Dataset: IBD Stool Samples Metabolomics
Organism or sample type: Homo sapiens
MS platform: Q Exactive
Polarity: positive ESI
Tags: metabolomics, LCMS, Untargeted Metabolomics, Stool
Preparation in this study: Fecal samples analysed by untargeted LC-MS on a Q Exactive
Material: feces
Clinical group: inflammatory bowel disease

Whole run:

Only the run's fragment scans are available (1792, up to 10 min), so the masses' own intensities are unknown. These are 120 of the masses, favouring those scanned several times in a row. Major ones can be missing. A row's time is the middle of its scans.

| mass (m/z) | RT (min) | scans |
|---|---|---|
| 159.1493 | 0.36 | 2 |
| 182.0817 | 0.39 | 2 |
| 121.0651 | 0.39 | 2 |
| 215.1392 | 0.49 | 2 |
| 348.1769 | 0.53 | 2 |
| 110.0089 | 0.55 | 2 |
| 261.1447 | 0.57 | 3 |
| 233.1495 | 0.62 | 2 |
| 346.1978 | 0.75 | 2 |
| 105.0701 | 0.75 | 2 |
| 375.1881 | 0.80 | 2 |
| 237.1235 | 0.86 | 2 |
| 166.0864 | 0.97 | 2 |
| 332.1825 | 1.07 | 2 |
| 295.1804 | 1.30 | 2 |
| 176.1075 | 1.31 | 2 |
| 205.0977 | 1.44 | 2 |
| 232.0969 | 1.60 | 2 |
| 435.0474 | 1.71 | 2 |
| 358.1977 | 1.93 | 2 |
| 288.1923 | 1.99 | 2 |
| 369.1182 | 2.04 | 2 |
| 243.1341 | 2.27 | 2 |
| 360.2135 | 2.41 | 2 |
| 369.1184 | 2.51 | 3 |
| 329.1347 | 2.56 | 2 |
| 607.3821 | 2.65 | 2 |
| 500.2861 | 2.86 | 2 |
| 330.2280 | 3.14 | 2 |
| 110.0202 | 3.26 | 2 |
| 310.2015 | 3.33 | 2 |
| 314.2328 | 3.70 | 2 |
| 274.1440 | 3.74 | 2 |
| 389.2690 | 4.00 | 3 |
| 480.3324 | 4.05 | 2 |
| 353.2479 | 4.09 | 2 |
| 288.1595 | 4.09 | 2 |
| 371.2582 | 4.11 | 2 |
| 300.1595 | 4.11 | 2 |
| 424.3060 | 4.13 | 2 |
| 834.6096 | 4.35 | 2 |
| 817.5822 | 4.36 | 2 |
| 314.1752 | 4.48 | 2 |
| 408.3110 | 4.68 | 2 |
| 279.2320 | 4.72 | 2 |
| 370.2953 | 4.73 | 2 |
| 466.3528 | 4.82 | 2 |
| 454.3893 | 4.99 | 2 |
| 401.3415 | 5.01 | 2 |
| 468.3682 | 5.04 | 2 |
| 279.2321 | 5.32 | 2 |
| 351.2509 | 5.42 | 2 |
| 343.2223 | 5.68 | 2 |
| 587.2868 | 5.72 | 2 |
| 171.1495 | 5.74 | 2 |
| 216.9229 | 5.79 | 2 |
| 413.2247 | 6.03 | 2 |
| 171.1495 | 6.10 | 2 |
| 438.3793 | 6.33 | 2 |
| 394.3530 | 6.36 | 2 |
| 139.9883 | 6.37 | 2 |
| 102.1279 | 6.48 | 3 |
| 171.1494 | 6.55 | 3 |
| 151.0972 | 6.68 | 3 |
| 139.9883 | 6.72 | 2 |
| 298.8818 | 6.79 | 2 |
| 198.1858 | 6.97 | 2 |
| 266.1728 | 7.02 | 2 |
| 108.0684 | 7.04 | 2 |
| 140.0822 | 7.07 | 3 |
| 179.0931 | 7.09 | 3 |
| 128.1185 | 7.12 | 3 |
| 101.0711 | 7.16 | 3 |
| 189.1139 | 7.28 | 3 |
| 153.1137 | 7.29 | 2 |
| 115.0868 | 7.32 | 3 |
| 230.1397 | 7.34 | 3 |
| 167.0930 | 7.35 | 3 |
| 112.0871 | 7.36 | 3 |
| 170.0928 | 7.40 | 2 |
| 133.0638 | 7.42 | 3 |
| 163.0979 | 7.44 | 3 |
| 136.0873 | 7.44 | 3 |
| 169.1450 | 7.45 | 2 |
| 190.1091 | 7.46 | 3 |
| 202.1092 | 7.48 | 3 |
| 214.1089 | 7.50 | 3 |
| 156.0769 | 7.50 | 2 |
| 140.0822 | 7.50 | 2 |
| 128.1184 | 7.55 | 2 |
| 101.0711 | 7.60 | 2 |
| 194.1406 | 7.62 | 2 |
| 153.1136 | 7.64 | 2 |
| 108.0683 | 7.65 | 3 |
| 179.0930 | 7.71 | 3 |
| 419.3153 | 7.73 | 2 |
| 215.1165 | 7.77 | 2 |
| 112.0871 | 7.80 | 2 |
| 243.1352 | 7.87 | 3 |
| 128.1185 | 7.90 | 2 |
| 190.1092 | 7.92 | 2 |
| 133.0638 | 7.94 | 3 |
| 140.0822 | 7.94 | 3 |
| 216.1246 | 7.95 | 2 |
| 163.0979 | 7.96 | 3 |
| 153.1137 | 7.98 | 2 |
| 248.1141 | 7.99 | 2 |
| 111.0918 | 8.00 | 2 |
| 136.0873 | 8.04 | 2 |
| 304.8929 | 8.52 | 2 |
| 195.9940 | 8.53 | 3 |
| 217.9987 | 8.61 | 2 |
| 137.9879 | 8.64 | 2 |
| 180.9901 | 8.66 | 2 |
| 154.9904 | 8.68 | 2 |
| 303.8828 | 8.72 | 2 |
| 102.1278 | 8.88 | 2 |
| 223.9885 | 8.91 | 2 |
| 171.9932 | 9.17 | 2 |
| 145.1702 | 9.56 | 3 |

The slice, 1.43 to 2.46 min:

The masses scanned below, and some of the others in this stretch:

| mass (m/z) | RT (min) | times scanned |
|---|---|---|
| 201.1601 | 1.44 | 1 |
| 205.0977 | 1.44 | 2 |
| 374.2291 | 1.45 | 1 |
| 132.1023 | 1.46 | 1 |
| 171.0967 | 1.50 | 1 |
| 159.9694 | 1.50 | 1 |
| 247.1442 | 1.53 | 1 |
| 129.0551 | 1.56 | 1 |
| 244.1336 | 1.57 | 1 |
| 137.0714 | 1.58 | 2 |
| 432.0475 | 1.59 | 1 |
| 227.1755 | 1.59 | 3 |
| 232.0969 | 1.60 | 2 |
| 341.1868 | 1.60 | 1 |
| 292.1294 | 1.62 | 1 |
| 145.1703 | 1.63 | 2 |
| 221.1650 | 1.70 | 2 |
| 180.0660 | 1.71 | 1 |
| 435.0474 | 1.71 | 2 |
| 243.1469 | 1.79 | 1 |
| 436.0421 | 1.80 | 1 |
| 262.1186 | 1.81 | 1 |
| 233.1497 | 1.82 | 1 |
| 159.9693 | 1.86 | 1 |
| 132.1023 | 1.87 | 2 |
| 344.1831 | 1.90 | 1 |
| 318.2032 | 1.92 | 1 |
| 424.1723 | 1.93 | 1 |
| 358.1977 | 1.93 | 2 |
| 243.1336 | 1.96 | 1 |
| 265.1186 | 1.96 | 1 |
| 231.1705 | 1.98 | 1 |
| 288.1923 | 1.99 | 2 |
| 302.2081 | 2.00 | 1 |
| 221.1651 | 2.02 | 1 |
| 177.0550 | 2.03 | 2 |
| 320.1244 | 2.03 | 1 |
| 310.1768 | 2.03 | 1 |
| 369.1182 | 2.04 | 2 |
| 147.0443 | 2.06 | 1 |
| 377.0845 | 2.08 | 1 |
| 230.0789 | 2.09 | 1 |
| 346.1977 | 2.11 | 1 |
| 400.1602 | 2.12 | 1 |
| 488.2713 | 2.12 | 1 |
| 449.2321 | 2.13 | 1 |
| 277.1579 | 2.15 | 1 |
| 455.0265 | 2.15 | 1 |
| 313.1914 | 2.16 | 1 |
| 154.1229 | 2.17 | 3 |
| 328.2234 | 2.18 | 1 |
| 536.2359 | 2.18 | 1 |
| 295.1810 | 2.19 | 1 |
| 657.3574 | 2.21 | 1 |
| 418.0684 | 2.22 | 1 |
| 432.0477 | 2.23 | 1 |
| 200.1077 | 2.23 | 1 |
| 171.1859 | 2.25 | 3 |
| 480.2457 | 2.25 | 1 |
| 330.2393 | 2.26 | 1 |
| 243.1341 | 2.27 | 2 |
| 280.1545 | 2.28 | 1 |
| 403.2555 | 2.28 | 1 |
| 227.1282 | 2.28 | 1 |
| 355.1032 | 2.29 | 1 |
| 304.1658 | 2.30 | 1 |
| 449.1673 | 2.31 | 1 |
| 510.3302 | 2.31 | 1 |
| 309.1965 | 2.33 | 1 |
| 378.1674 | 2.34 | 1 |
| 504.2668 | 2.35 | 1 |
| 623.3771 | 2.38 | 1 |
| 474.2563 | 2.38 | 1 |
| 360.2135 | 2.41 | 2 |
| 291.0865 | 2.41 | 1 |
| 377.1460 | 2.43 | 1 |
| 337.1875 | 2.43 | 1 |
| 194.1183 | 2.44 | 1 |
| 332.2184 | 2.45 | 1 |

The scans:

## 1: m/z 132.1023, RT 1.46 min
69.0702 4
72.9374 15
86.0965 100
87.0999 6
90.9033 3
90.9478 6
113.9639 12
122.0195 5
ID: Likely formula C6H13NO2 ([M+H]+, ion C6H14NO2+).
Ranked candidates for C6H13NO2 [M+H]+:
- 29% Leucine, CC(C)CC(N)C(=O)O
- 12% Isoleucine, CCC(C)C(N)C(=O)O
- 5% Norleucine, CCCCC(N)C(=O)O
- 54% not listed
Annotated peaks:
- m/z 86.0965 C5H12N+ (loss of CH2O2)

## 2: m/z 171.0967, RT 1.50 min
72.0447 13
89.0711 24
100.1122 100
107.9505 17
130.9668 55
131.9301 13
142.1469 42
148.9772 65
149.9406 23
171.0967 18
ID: Unknown.

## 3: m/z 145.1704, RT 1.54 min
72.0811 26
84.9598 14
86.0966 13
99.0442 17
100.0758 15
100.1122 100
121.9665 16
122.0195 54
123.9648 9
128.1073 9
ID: Likely formula C8H20N2 ([M+H]+, ion C8H21N2+).
Annotated peaks:
- m/z 72.0811 C4H10N+ (loss of C4H11N)
- m/z 86.0966 C5H12N+ (loss of C3H9N)
- m/z 100.1122 C6H14N+ (loss of C2H7N)

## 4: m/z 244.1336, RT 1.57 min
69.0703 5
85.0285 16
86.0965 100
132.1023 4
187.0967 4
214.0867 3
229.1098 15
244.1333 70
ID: Composition C15H18NO2+; not identified further.
Annotated peaks:
- m/z 69.0703 C5H9+
- m/z 85.0285 C4H5O2+
- m/z 86.0965 C5H12N+
- m/z 229.1098 C14H15NO2+•
- m/z 244.1333 precursor

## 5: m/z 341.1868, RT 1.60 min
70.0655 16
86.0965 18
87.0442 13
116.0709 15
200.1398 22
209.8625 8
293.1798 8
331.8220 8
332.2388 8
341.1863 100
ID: Fragments with one fitting formula: 116.0709 C5H10NO2+, 87.0442 C4H7O2+, 86.0965 C5H12N+, 70.0655 C4H8N+. Possible markers: 86.0965 (leucine or isoleucine immonium), 70.0655 (proline immonium).

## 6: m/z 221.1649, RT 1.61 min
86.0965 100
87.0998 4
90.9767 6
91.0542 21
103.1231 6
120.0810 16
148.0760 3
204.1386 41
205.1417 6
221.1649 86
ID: Likely formula C13H20N2O ([M+H]+, ion C13H21N2O+). Likely class: Benzene and substituted derivatives.
Ranked candidates for C13H20N2O [M+H]+:
- 23% N-(5-aminopentyl)-2-phenylacetamide, NCCCCCNC(=O)Cc1ccccc1 (in silico)
- 77% not listed
Annotated peaks:
- m/z 86.0965 C5H12N+
- m/z 91.0542 C7H7+
- m/z 103.1231 C5H15N2+
- m/z 120.0810 C8H10N+
- m/z 204.1386 C13H18NO+ (loss of NH3)
- m/z 221.1649 precursor

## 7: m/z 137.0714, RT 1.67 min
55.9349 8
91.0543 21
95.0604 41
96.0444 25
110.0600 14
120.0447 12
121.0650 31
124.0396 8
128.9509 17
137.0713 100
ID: Composition C7H9N2O+; not identified further.
Annotated peaks:
- m/z 95.0604 C5H7N2+ (loss of C2H2O)
- m/z 96.0444 C5H6NO+ (loss of C2H3N)
- m/z 110.0600 C6H8NO+ (loss of HCN)
- m/z 120.0447 C7H6NO+ (loss of NH3)
- m/z 137.0713 precursor

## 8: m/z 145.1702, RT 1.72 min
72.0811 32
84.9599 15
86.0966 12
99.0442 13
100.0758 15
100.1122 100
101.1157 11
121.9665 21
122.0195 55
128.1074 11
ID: Likely formula C8H20N2 ([M+H]+, ion C8H21N2+).
Annotated peaks:
- m/z 72.0811 C4H10N+ (loss of C4H11N)
- m/z 86.0966 C5H12N+ (loss of C3H9N)
- m/z 100.1122 C6H14N+ (loss of C2H7N)

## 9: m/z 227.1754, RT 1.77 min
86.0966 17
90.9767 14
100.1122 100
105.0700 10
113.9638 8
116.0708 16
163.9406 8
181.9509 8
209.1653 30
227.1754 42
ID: Best ion formula, uncertain: C12H23N2O2+.
Annotated peaks:
- m/z 86.0966 C5H12N+
- m/z 100.1122 C6H14N+
- m/z 105.0700 C8H9+
- m/z 116.0708 C5H10NO2+
- m/z 209.1653 C12H21N2O+ (loss of H2O)
- m/z 227.1754 precursor

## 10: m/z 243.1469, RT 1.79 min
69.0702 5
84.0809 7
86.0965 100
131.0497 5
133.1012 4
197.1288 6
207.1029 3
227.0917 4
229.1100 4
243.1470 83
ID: Comes out with scan 6, and the two masses fit one molecule, C13H20N2O, as [M+H]+ there and [M+Na]+ here. The ion is then C13H20N2NaO+.
Annotated peaks:
- m/z 69.0702 C5H9+
- m/z 84.0809 C5H10N+
- m/z 86.0965 C5H12N+
- m/z 131.0497 C9H7O+
- m/z 243.1470 precursor

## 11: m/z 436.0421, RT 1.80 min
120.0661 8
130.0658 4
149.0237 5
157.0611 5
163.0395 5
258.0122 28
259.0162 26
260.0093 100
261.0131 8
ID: Losses from the precursor: C6H8O6 to 260.0093. Fragments with one fitting formula: 120.0661 C4H10NO3+.

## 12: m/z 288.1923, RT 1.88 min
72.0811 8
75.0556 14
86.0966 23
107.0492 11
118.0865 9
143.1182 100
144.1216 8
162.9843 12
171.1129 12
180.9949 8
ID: Likely formula C13H25N3O4 ([M+H]+, ion C13H26N3O4+).
Ranked candidates for C13H25N3O4 [M+H]+:
- 21% Gly-Ile-Val, CCC(C)C(NC(=O)CN)C(=O)NC(C(=O)O)C(C)C
- 10% Gly-Leu-Val, CC(C)CC(NC(=O)CN)C(=O)NC(C(=O)O)C(C)C
- 69% not listed
Annotated peaks:
- m/z 72.0811 C4H10N+
- m/z 75.0556 C2H7N2O+
- m/z 86.0966 C5H12N+
- m/z 107.0492 C7H7O+
- m/z 118.0865 C5H12NO2+
- m/z 143.1182 C7H15N2O+
- m/z 171.1129 C8H15N2O2+

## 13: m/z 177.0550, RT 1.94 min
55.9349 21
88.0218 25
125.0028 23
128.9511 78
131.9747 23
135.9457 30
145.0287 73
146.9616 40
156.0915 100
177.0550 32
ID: Best ion formula, uncertain: C10H9O3+. Some main peaks are unassigned, so the spectrum may be mixed.

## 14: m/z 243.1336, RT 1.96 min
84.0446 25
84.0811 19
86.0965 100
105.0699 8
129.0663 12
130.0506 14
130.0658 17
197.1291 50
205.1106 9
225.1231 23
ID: Likely formula C11H18N2O4 ([M+H]+, ion C11H19N2O4+).
Ranked candidates for C11H18N2O4 [M+H]+:
- 18% CC(C)CC1NC(=O)C(CCC(=O)O)NC1=O
- 82% not listed
Annotated peaks:
- m/z 84.0446 C4H6NO+
- m/z 84.0811 C5H10N+
- m/z 86.0965 C5H12N+
- m/z 105.0699 C8H9+
- m/z 129.0663 C5H9N2O2+
- m/z 130.0506 C5H8NO3+
- m/z 130.0658 C9H8N+
- m/z 197.1291 C10H17N2O2+ (loss of CH2O2)
- m/z 225.1231 C11H17N2O3+ (loss of H2O)

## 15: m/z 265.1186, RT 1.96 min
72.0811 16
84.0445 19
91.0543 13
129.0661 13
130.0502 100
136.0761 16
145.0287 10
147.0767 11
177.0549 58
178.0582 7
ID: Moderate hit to Phenylacetylglutamine, NC(=O)CCC(NC(=O)Cc1ccccc1)C(=O)O; C13H16N2O4 as [M+H]+. The formula is firmer than the structure.
Annotated peaks:
- m/z 84.0445 C4H6NO+
- m/z 91.0543 C7H7+
- m/z 129.0661 C5H9N2O2+
- m/z 130.0502 C5H8NO3+
- m/z 136.0761 C8H10NO+
- m/z 147.0767 C5H11N2O3+

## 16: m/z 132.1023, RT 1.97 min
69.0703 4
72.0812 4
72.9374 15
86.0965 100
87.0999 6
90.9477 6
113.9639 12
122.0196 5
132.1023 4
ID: Likely formula C6H13NO2 ([M+H]+, ion C6H14NO2+).
Ranked candidates for C6H13NO2 [M+H]+:
- 29% Leucine, CC(C)CC(N)C(=O)O
- 12% Isoleucine, CCC(C)C(N)C(=O)O
- 5% Norleucine, CCCCC(N)C(=O)O
- 54% not listed
Annotated peaks:
- m/z 72.0812 C4H10N+ (loss of C2H4O2)
- m/z 86.0965 C5H12N+ (loss of CH2O2)
- m/z 132.1023 precursor

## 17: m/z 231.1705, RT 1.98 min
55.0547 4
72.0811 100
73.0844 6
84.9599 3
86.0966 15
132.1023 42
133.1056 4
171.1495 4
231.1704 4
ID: Likely formula C11H22N2O3 ([M+H]+, ion C11H23N2O3+).
Ranked candidates for C11H22N2O3 [M+H]+:
- 8% Valylleucine, CC(C)CC(NC(=O)C(N)C(C)C)C(=O)O
- 5% ValylIsoleucine, CCC(C)C(NC(=O)C(N)C(C)C)C(=O)O
- 87% not listed
Annotated peaks:
- m/z 55.0547 C4H7+
- m/z 72.0811 C4H10N+
- m/z 86.0966 C5H12N+
- m/z 132.1023 C6H14NO2+ (loss of C5H9NO)
- m/z 231.1704 precursor

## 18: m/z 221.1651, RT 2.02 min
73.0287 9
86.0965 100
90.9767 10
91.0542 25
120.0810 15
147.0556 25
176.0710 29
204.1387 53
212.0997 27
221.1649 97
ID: Likely formula C13H20N2O ([M+H]+, ion C13H21N2O+).
Ranked candidates for C13H20N2O [M+H]+:
- 22% N-(5-aminopentyl)-2-phenylacetamide, NCCCCCNC(=O)Cc1ccccc1 (in silico)
- 78% not listed
Annotated peaks:
- m/z 86.0965 C5H12N+
- m/z 91.0542 C7H7+
- m/z 120.0810 C8H10N+
- m/z 204.1387 C13H18NO+ (loss of NH3)
- m/z 221.1649 precursor

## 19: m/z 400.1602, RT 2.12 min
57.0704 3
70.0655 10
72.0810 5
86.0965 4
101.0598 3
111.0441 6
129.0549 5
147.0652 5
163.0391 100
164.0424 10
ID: Likely formula C18H22O9 ([M+NH4]+, ion C18H26NO9+).
Ranked candidates for C18H22O9 [M+NH4]+:
- 10% Ethyl chlorogenate, CCOC(=O)C1(O)CC(O)C(O)C(OC(=O)C=Cc2ccc(O)c(O)c2)C1
- 4% CC1(C)OCC(C(CC(O)C(=O)O)OC(=O)C=Cc2ccc(O)c(O)c2)O1
- 4% Ethyl 4-O-caffeoylquinate, CCOC(=O)C1(O)CC(O)C(OC(=O)C=Cc2ccc(O)c(O)c2)C(O)C1
- 82% not listed
Annotated peaks:
- m/z 111.0441 C6H7O2+
- m/z 129.0549 C6H9O3+
- m/z 147.0652 C6H11O4+
- m/z 163.0391 C9H7O3+

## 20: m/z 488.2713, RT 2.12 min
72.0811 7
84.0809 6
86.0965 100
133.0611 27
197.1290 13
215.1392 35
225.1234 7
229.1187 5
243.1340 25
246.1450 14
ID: Composition C21H38N5O8+; not identified further.
Annotated peaks:
- m/z 72.0811 C4H10N+
- m/z 84.0809 C5H10N+
- m/z 86.0965 C5H12N+
- m/z 133.0611 C4H9N2O3+
- m/z 197.1290 C10H17N2O2+
- m/z 215.1392 C10H19N2O3+
- m/z 225.1234 C11H17N2O3+
- m/z 229.1187 C10H17N2O4+
- m/z 243.1340 C11H19N2O4+
- m/z 246.1450 C10H20N3O4+

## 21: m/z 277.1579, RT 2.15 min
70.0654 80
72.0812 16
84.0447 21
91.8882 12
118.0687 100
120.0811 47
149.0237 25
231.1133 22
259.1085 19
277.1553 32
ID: Likely formula C12H24N2O3S ([M+H]+, ion C12H25N2O3S+).
Ranked candidates for C12H24N2O3S [M+H]+:
- 15% CCC(C)C(NC(=O)C(CCSC)NC)C(=O)O (in silico)
- 4% CNC(CCSC)C(=O)NC(CC(C)C)C(=O)O (in silico)
- 81% not listed
Annotated peaks:
- m/z 70.0654 C4H8N+
- m/z 72.0812 C4H10N+
- m/z 84.0447 C4H6NO+
- m/z 118.0687 C5H12NS+
- m/z 120.0811 C8H10N+
- m/z 277.1553 precursor

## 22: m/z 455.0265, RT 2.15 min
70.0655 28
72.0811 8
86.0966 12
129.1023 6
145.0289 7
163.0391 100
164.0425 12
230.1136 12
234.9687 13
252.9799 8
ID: Fragments with one fitting formula: 129.1023 C6H13N2O+, 86.0966 C5H12N+, 72.0811 C4H10N+, 70.0655 C4H8N+. Possible markers: 70.0655 (proline immonium).

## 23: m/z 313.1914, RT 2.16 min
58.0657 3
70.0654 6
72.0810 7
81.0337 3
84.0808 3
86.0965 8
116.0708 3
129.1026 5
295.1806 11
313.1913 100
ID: Composition C19H25N2O2+; not identified further.
Annotated peaks:
- m/z 58.0657 C3H8N+
- m/z 70.0654 C4H8N+
- m/z 72.0810 C4H10N+
- m/z 81.0337 C5H5O+
- m/z 84.0808 C5H10N+
- m/z 86.0965 C5H12N+
- m/z 116.0708 C5H10NO2+
- m/z 129.1026 C6H13N2O+
- m/z 295.1806 C19H23N2O+ (loss of H2O)
- m/z 313.1913 precursor

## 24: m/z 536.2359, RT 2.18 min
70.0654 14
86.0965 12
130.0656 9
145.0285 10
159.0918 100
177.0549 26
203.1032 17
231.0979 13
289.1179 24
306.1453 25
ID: Best ion formula, uncertain: C24H34N5O9+.
Annotated peaks:
- m/z 70.0654 C4H8N+
- m/z 86.0965 C5H12N+
- m/z 130.0656 C9H8N+
- m/z 145.0285 C9H5O2+
- m/z 159.0918 C10H11N2+
- m/z 177.0549 C10H9O3+
- m/z 203.1032 C8H15N2O4+
- m/z 231.0979 C9H15N2O5+
- m/z 289.1179 C15H17N2O4+
- m/z 306.1453 C15H20N3O4+

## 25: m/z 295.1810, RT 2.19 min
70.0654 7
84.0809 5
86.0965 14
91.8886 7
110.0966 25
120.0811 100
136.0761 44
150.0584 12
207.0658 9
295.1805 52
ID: Likely formula C19H22N2O ([M+H]+, ion C19H23N2O+).
Annotated peaks:
- m/z 70.0654 C4H8N+
- m/z 84.0809 C5H10N+
- m/z 86.0965 C5H12N+
- m/z 110.0966 C7H12N+
- m/z 120.0811 C8H10N+
- m/z 136.0761 C8H10NO+
- m/z 295.1805 precursor

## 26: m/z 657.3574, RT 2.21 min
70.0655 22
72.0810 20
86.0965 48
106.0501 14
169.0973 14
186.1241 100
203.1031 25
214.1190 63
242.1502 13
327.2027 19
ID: Likely formula C28H48N8O10 ([M+H]+, ion C28H49N8O10+).
Annotated peaks:
- m/z 70.0655 C4H8N+
- m/z 72.0810 C4H10N+
- m/z 86.0965 C5H12N+
- m/z 106.0501 C3H8NO3+
- m/z 169.0973 C8H13N2O2+
- m/z 186.1241 C8H16N3O2+
- m/z 203.1031 C8H15N2O4+
- m/z 214.1190 C9H16N3O3+
- m/z 242.1502 C11H20N3O3+

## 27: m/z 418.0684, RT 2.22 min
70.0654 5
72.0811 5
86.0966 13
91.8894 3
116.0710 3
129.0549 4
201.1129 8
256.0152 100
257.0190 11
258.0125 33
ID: Losses from the precursor: C6H10O5 to 256.0152. Fragments with one fitting formula: 86.0966 C5H12N+, 72.0811 C4H10N+, 70.0654 C4H8N+.

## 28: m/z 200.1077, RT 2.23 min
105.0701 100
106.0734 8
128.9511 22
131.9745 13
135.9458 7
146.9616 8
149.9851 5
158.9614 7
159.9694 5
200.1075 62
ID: Best ion formula, uncertain: C13H14NO+.
Annotated peaks:
- m/z 105.0701 C8H9+ (loss of C5H5NO)
- m/z 200.1075 precursor

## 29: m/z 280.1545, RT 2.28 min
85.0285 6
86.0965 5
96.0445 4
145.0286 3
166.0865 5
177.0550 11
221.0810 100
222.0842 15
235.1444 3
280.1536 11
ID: Likely formula C15H22NO4 ([M]+, ion C15H22NO4+).
Ranked candidates:
- 6% Feruloylcholine, COc1cc(C=CC(=O)OCC[N+](C)(C)C)ccc1O as [M]+
- 5% Phenylacetyl-carnitine, C[N+](C)(C)CC(CC(=O)[O-])OC(=O)Cc1ccccc1 as [M+H]+
- 89% not listed
Annotated peaks:
- m/z 85.0285 C4H5O2+
- m/z 86.0965 C5H12N+
- m/z 96.0445 C5H6NO+
- m/z 166.0865 C9H12NO2+
- m/z 177.0550 C10H9O3+
- m/z 221.0810 C12H13O4+ (loss of C3H9N)
- m/z 280.1536 precursor

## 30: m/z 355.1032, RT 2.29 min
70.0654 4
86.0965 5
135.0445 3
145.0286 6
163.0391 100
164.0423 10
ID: Best ion formula, uncertain: C16H19O9+. This ion alone may not settle the call.
Annotated peaks:
- m/z 145.0286 C9H5O2+
- m/z 163.0391 C9H7O3+

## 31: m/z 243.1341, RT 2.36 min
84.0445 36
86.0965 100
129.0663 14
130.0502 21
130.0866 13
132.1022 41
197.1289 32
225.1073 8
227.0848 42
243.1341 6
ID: Composition C11H19N2O4+; not identified further.
Annotated peaks:
- m/z 84.0445 C4H6NO+
- m/z 86.0965 C5H12N+
- m/z 129.0663 C5H9N2O2+
- m/z 130.0502 C5H8NO3+
- m/z 130.0866 C6H12NO2+
- m/z 132.1022 C6H14NO2+
- m/z 197.1289 C10H17N2O2+ (loss of CH2O2)
- m/z 243.1341 precursor

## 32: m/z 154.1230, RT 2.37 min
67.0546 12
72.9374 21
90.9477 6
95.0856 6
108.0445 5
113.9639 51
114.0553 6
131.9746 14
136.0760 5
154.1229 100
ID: Best ion formula, uncertain: C9H16NO+. A better scan would help confirm this.

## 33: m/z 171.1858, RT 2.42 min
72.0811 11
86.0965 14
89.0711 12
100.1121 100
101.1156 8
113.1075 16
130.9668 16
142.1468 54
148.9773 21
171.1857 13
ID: Likely formula C10H22N2 ([M+H]+, ion C10H23N2+).
Ranked candidates for C10H22N2 [M+H]+:
- 17% N,N,N',N'-tetraethylethene-1,2-diamine, CCN(C=CN(CC)CC)CC
- 83% not listed
Annotated peaks:
- m/z 72.0811 C4H10N+ (loss of C6H13N)
- m/z 86.0965 C5H12N+ (loss of C5H11N)
- m/z 100.1121 C6H14N+ (loss of C4H9N)
- m/z 113.1075 C6H13N2+ (loss of C4H10)
- m/z 171.1857 precursor

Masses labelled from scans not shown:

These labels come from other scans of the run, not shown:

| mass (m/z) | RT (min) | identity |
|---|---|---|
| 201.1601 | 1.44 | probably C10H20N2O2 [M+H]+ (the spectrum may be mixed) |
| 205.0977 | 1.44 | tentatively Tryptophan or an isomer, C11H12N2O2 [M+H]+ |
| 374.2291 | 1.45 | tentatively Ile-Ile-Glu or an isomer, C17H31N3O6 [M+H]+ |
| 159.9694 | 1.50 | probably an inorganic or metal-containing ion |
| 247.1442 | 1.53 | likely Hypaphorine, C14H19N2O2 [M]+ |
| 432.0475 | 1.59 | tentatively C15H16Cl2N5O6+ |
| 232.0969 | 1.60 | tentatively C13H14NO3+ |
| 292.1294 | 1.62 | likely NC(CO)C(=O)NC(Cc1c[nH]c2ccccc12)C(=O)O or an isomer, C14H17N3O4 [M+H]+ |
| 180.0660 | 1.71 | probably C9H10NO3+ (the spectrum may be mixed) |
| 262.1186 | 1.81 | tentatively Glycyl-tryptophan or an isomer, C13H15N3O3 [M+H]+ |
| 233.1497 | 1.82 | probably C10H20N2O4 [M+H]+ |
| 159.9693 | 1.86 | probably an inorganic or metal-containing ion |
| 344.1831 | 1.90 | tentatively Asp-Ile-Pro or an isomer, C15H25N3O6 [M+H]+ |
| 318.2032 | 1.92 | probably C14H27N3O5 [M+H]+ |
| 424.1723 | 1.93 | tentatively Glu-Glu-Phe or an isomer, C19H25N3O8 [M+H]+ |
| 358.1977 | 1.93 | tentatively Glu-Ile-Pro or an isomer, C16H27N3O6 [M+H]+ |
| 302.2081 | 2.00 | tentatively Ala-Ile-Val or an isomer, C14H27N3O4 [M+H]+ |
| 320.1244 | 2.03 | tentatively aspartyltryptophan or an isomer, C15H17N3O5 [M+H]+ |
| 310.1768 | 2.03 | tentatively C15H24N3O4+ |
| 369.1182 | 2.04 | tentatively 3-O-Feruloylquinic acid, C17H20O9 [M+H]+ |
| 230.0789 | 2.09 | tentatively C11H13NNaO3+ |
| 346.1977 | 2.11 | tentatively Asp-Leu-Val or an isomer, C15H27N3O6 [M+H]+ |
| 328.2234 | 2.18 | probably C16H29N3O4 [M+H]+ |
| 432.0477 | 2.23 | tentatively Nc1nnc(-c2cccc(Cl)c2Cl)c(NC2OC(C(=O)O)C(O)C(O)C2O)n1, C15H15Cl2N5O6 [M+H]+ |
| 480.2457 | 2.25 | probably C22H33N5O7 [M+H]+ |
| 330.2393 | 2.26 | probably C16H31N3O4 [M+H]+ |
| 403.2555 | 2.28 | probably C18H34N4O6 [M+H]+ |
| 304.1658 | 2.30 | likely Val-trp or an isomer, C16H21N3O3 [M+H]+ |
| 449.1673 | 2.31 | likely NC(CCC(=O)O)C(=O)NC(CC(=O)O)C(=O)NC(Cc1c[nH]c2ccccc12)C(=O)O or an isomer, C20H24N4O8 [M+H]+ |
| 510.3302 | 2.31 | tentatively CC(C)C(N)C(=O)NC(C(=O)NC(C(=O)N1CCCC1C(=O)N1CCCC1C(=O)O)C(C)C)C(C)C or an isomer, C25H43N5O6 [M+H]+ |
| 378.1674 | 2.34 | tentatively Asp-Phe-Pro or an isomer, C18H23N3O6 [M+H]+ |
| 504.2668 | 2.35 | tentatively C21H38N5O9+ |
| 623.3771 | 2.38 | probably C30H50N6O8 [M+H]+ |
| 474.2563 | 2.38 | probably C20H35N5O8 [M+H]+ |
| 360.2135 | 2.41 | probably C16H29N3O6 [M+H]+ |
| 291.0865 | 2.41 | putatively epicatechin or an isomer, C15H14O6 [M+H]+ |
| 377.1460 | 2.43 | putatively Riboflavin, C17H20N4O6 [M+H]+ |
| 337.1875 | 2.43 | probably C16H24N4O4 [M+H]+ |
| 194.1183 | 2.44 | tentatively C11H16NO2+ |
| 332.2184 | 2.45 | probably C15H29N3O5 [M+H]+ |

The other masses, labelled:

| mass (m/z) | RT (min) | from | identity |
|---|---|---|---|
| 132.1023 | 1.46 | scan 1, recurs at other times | probably C6H13NO2 [M+H]+ (perhaps background, or a peak's tail) |
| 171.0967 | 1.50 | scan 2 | unlabelled |
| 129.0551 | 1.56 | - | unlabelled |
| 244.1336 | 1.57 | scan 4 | C15H18NO2+ |
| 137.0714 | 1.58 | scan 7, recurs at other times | C7H9N2O+ (perhaps background, or a peak's tail) |
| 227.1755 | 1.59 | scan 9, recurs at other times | tentatively C12H23N2O2+ (perhaps background, or a peak's tail) |
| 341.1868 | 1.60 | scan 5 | unlabelled |
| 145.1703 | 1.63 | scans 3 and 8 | probably C8H20N2 [M+H]+ |
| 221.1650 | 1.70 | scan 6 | probably C13H20N2O [M+H]+ |
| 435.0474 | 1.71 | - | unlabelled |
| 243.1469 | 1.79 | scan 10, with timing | probably [M+Na]+ of the molecule that gives 221.1650 (C13H20N2O) |
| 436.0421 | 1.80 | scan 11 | unlabelled |
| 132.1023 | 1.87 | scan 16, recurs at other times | probably C6H13NO2 [M+H]+ (perhaps background, or a peak's tail) |
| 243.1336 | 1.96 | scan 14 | probably C11H18N2O4 [M+H]+ |
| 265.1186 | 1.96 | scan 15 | tentatively Phenylacetylglutamine or an isomer, C13H16N2O4 [M+H]+ |
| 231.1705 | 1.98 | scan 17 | probably C11H22N2O3 [M+H]+ |
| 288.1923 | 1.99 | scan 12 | probably C13H25N3O4 [M+H]+ |
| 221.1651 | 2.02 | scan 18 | probably C13H20N2O [M+H]+ |
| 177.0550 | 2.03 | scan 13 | tentatively C10H9O3+ (the spectrum may be mixed) |
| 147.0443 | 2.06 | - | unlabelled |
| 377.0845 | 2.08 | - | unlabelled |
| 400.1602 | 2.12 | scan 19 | probably C18H22O9 [M+NH4]+ |
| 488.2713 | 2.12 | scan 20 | C21H38N5O8+ |
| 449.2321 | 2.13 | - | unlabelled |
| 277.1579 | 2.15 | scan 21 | probably C12H24N2O3S [M+H]+ |
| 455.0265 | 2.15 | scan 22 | unlabelled |
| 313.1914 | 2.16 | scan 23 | C19H25N2O2+ |
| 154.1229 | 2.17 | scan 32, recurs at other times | tentatively C9H16NO+ (perhaps background, or a peak's tail) |
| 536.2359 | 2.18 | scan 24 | tentatively C24H34N5O9+ |
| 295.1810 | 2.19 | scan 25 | probably C19H22N2O [M+H]+ |
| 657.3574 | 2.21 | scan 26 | probably C28H48N8O10 [M+H]+ |
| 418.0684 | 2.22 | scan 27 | unlabelled |
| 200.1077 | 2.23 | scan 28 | tentatively C13H14NO+ |
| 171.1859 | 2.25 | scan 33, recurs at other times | probably C10H22N2 [M+H]+ (perhaps background, or a peak's tail) |
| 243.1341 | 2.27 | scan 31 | C11H19N2O4+ |
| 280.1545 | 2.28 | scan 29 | probably C15H22NO4 [M]+ |
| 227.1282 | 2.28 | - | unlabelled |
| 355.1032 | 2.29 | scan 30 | tentatively C16H19O9+ |
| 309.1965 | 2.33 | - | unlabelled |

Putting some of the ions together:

- At 1.70 min, 2 masses probably come from one molecule, C13H20N2O: 221.1650 [M+H]+ and 243.1469 [M+Na]+.